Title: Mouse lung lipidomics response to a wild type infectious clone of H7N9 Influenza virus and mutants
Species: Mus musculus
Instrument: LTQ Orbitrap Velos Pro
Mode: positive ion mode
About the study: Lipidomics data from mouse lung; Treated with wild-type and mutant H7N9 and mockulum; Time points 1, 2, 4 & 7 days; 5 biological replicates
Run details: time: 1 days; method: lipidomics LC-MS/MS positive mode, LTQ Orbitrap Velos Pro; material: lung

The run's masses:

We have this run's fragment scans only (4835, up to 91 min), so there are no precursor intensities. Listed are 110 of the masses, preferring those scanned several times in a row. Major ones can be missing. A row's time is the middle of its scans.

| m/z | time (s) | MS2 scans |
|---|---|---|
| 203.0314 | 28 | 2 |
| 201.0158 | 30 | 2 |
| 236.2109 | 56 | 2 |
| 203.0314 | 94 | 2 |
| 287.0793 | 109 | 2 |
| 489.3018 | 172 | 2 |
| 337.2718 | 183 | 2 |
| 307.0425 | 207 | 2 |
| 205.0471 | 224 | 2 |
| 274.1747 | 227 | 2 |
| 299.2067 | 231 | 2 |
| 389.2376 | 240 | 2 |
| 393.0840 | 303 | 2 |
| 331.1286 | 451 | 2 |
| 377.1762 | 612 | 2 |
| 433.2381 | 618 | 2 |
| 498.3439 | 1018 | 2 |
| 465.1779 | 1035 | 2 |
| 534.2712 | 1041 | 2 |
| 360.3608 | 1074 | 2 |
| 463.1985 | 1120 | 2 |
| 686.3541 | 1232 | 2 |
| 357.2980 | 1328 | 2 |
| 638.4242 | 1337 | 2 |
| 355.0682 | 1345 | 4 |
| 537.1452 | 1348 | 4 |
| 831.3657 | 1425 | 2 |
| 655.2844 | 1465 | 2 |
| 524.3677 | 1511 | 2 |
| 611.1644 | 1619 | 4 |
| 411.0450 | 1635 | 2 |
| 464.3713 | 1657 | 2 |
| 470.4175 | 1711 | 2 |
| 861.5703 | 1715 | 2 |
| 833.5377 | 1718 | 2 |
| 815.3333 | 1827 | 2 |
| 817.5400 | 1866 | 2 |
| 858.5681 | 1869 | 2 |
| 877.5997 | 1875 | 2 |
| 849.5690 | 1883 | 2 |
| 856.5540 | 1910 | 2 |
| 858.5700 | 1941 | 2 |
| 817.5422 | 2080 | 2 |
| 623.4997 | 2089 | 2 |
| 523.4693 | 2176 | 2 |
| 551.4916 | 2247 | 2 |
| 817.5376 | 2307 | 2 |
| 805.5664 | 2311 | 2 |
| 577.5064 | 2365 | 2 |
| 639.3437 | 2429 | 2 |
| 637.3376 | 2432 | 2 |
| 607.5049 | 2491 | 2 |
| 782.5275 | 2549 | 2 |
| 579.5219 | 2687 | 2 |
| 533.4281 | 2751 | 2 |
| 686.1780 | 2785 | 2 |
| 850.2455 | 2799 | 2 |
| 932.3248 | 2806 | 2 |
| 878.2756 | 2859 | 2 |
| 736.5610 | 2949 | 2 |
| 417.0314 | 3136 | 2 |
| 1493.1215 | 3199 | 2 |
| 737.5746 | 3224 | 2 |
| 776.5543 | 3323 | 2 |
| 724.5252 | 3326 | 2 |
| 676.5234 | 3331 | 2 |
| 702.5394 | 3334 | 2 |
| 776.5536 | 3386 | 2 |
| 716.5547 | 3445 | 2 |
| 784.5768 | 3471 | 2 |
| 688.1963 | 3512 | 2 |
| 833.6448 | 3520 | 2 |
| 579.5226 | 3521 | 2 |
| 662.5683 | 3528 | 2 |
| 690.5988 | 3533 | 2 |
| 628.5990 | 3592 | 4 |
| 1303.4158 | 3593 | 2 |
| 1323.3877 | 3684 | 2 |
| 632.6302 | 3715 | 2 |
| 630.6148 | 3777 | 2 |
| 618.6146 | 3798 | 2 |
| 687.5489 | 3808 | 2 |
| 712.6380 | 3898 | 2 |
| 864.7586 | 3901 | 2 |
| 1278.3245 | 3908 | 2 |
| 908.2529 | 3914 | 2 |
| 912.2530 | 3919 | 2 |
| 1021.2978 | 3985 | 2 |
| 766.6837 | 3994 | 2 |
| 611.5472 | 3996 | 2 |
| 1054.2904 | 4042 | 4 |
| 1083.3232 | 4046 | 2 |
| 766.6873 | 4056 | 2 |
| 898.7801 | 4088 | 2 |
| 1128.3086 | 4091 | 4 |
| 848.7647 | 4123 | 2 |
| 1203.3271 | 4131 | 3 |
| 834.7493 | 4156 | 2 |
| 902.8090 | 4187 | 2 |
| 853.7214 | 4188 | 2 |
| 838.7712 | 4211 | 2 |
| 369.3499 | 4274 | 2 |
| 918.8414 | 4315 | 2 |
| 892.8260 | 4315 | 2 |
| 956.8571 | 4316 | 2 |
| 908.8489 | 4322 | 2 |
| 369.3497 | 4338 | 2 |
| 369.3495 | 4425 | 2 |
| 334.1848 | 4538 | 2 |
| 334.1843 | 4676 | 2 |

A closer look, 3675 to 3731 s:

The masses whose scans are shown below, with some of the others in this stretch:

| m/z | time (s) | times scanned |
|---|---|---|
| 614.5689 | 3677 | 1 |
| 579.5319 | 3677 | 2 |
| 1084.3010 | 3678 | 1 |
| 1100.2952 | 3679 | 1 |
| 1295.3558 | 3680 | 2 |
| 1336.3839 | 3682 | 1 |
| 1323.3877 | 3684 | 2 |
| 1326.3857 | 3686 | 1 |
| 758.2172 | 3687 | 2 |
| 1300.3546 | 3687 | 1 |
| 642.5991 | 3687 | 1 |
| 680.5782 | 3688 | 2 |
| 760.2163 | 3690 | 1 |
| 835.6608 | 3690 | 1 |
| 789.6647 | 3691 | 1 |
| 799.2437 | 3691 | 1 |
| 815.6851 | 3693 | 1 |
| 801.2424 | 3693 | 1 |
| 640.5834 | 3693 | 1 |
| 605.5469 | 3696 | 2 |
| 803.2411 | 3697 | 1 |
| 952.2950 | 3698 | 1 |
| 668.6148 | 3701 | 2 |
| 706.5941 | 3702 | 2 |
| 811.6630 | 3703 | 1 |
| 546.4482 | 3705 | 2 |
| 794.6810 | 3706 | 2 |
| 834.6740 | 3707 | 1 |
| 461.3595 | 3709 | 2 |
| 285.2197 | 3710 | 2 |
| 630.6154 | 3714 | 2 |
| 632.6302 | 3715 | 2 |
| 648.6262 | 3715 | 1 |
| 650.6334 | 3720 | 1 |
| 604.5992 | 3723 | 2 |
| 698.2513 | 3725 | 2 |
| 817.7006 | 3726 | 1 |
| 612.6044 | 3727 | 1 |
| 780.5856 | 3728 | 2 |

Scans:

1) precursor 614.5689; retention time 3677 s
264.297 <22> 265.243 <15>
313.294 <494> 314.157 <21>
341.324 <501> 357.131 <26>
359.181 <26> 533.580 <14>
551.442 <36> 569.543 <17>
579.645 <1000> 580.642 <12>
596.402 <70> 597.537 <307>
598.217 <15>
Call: Best ion formula, uncertain: C37H76NO5+. Some main peaks are unassigned, so the spectrum may be mixed.

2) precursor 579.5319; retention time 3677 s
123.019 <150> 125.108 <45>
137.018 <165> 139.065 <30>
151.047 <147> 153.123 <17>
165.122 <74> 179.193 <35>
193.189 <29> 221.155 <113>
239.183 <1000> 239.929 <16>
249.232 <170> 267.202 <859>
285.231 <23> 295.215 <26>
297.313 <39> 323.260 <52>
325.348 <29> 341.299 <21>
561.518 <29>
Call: Ion formula C37H71O4+; adduct and structure open. A better scan would help confirm this.

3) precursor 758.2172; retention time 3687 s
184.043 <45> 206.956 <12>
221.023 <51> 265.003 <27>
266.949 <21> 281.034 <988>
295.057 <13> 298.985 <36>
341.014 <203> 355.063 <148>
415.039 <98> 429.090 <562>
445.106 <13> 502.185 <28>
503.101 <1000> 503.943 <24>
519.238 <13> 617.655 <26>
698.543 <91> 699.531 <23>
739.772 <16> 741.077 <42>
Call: Likely siloxane background ion. A better scan would help confirm this. Estimated probability 0.93.

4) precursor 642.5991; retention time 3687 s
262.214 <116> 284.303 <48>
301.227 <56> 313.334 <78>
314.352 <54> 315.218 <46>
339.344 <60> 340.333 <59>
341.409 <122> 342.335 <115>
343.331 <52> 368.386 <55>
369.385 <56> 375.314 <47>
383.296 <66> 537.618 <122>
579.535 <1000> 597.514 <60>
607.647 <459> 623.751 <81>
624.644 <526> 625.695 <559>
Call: Ion formula C39H80NO5+; adduct and structure open.

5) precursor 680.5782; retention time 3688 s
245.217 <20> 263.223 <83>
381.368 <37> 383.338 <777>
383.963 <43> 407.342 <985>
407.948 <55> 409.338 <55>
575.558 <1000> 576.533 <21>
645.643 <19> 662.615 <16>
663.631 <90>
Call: Ion formula C41H78NO6+; adduct and structure open. A better scan would help confirm this.

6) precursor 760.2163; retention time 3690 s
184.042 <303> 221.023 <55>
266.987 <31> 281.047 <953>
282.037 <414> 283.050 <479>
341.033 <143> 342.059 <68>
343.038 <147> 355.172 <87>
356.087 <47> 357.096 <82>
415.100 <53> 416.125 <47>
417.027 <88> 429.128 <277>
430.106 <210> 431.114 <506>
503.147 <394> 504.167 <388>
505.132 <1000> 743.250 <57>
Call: Likely siloxane background ion. A better scan would help confirm this. Estimated probability 0.93.

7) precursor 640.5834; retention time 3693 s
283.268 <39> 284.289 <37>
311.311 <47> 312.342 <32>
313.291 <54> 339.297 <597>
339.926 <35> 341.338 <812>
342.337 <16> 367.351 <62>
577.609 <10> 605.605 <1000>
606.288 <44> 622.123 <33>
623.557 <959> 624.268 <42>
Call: Best ion formula, uncertain: C39H78NO5+. Some main peaks are unassigned, so the spectrum may be mixed.

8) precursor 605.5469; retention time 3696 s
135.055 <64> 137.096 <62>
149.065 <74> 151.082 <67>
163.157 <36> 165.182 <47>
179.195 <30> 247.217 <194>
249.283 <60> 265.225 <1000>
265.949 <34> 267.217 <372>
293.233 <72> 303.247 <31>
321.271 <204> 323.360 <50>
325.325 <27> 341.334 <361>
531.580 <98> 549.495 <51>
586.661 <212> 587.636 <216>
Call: Ion formula C39H73O4+; adduct and structure open. A better scan would help confirm this. Some main peaks are unassigned, so the spectrum may be mixed.

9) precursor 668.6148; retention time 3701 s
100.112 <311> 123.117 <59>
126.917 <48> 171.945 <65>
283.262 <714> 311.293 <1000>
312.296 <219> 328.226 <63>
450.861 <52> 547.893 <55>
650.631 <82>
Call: Best ion formula, uncertain: C41H82NO5+. Estimated probability 0.64.
Peak formulas, by exact mass:
- m/z 311.293 C20H39O2+
- m/z 283.262 C18H35O2+

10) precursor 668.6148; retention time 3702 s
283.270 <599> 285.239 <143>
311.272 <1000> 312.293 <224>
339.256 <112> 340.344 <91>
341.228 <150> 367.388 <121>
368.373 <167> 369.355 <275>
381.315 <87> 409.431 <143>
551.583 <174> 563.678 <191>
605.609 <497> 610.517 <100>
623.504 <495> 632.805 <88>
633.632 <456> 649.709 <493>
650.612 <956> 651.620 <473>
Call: Probably Cer 41:1;O4, C41H81NO5, as [M+H]+.

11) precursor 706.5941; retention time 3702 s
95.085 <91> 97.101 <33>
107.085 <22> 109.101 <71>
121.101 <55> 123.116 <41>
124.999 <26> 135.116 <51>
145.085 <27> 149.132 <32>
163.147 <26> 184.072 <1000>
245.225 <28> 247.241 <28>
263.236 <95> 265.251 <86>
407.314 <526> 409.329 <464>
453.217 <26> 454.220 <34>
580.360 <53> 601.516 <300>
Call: Low-mass fragments fit 135.116 C10H15+, 121.101 C9H13+, 109.101 C8H13+, 95.085 C7H11+. No confident formula. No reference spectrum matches.

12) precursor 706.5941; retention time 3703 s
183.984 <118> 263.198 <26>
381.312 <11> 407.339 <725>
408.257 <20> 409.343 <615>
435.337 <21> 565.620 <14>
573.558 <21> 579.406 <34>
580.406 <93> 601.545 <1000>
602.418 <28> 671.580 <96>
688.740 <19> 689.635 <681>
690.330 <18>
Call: Ion formula C43H80NO6+; adduct and structure open. A better scan would help confirm this.

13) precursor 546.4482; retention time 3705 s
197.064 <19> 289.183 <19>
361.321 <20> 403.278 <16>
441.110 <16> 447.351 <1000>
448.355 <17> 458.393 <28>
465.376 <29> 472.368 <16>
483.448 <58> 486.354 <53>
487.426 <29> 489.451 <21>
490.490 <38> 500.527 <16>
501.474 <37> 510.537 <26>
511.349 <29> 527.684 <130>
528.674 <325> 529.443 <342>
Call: Best ion formula, uncertain: C34H60NO4+.

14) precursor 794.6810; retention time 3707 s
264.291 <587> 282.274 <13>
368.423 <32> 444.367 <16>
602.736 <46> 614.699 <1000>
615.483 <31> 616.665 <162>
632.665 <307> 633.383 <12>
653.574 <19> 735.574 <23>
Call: Ion formula C48H92NO7+; adduct and structure open. A better scan would help confirm this.

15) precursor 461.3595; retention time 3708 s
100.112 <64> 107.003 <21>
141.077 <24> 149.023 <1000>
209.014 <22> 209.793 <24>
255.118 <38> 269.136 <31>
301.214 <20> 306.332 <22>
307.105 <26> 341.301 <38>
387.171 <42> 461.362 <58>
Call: C29H49O4+; most likely C29H48O4 as [M+H]+. No structure assigned. Estimated probability 0.91. Likely class: Benzene and substituted derivatives.
Peak formulas, by exact mass:
- m/z 461.362 C29H49O4+ (precursor)
- m/z 149.023 C8H5O3+
Ranked candidates for C29H48O4 [M+H]+:
- 1-O-decyl 2-O-undecyl benzene-1,2-dicarboxylate, CCCCCCCCCCCOC(=O)c1ccccc1C(=O)OCCCCCCCCCC (16%)
- 2-henicosoxycarbonylbenzoic acid, CCCCCCCCCCCCCCCCCCCCCOC(=O)c1ccccc1C(=O)O (10%)
- 2-O-heptan-2-yl 1-O-tetradecyl benzene-1,2-dicarboxylate, CCCCCCCCCCCCCCOC(=O)c1ccccc1C(=O)OC(C)CCCCC (3%)
- something else (71%)

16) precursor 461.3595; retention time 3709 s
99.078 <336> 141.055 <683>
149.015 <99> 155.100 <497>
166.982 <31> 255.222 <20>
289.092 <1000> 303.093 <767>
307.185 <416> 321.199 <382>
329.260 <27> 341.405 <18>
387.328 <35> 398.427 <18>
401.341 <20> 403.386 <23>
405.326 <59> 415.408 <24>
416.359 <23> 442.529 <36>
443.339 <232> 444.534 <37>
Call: Ion formula C29H49O4+; adduct and structure open. A better scan would help confirm this. Some main peaks are unassigned, so the spectrum may be mixed.

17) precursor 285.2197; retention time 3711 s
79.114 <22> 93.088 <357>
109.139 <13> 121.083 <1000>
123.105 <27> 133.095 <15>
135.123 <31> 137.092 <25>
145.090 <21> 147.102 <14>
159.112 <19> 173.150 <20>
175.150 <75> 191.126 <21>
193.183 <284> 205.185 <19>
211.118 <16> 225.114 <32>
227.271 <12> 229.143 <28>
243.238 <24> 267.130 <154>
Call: Ion formula C20H29O+; adduct and structure open. A better scan would help confirm this. Some main peaks are unassigned, so the spectrum may be mixed.

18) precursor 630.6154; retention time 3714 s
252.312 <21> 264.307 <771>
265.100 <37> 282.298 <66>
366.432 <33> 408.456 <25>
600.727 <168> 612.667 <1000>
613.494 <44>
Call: Ion formula C42H80NO2+; adduct and structure open. A better scan would help confirm this. Some main peaks are unassigned, so the spectrum may be mixed.

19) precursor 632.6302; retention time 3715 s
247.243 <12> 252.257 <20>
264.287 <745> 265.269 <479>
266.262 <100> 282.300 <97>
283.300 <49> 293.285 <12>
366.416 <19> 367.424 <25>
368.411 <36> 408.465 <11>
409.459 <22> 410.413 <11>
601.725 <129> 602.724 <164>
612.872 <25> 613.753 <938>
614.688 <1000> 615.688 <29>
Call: Ion formula C42H82NO2+; adduct and structure open. A better scan would help confirm this. Some main peaks are unassigned, so the spectrum may be mixed.

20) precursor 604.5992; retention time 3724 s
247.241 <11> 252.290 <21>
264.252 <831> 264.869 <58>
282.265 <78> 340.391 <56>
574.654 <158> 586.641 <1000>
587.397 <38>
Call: Ion formula C40H78NO2+; adduct and structure open. A better scan would help confirm this. Some main peaks are unassigned, so the spectrum may be mixed.

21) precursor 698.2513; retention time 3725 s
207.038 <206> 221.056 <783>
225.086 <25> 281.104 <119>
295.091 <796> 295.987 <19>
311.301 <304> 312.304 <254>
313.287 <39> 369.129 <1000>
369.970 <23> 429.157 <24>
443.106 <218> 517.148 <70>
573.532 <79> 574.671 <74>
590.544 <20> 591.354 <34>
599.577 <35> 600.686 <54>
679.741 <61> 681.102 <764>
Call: Likely siloxane background ion. A better scan would help confirm this. Estimated probability 0.93.

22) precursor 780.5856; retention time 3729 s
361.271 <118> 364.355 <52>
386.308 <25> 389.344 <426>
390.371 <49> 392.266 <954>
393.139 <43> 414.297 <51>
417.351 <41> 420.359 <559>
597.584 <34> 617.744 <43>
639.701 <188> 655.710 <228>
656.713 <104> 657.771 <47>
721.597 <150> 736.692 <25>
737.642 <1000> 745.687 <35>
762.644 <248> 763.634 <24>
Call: Best ion formula, uncertain: C45H83NO7P+.

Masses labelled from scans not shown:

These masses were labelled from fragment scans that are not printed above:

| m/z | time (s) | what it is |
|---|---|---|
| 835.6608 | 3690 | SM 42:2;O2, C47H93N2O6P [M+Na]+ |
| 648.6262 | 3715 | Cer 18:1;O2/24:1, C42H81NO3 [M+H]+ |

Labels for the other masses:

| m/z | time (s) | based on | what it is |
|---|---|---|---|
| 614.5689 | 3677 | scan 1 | tentatively C37H76NO5+ (the spectrum may be mixed) |
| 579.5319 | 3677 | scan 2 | probably C37H71O4+ |
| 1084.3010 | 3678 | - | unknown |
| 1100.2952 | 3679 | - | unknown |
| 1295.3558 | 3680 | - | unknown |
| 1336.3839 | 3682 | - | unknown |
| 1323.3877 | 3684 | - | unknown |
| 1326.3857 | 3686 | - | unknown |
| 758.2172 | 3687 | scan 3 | probably a siloxane background ion |
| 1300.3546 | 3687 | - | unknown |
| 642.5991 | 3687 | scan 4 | probably C39H80NO5+ |
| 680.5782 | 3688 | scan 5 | probably C41H78NO6+ |
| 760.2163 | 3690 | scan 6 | probably a siloxane background ion |
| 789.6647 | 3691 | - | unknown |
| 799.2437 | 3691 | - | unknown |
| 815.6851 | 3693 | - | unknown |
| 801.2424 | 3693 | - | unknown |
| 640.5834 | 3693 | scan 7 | tentatively C39H78NO5+ (the spectrum may be mixed) |
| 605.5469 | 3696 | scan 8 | probably C39H73O4+ (the spectrum may be mixed) |
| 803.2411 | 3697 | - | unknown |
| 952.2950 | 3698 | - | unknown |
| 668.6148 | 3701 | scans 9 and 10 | likely Cer 41:1;O4, C41H81NO5 [M+H]+ |
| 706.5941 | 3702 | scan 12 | probably C43H80NO6+ |
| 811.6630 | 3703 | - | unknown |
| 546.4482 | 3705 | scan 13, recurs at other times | tentatively C34H60NO4+ (perhaps background, or a peak's tail) |
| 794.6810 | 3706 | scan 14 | probably C48H92NO7+ |
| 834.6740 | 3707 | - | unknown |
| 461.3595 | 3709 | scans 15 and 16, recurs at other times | probably C29H48O4 [M+H]+ (perhaps background, or a peak's tail) |
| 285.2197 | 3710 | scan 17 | probably C20H29O+ (the spectrum may be mixed) |
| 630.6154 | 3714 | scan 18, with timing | probably [M+H-H2O]+ of the molecule that gives 648.6262 (Cer 18:1;O2/24:1) |
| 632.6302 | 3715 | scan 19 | probably C42H82NO2+ (the spectrum may be mixed) |
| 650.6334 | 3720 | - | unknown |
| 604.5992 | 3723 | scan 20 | probably C40H78NO2+ (the spectrum may be mixed) |
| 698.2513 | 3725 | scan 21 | probably a siloxane background ion |
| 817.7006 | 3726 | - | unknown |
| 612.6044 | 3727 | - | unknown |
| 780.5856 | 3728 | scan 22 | tentatively C45H83NO7P+ |

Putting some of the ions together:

- At 3715 s, 2 masses probably come from one molecule, Cer 18:1;O2/24:1 (C42H81NO3): 648.6262 [M+H]+ and 630.6154 [M+H-H2O]+.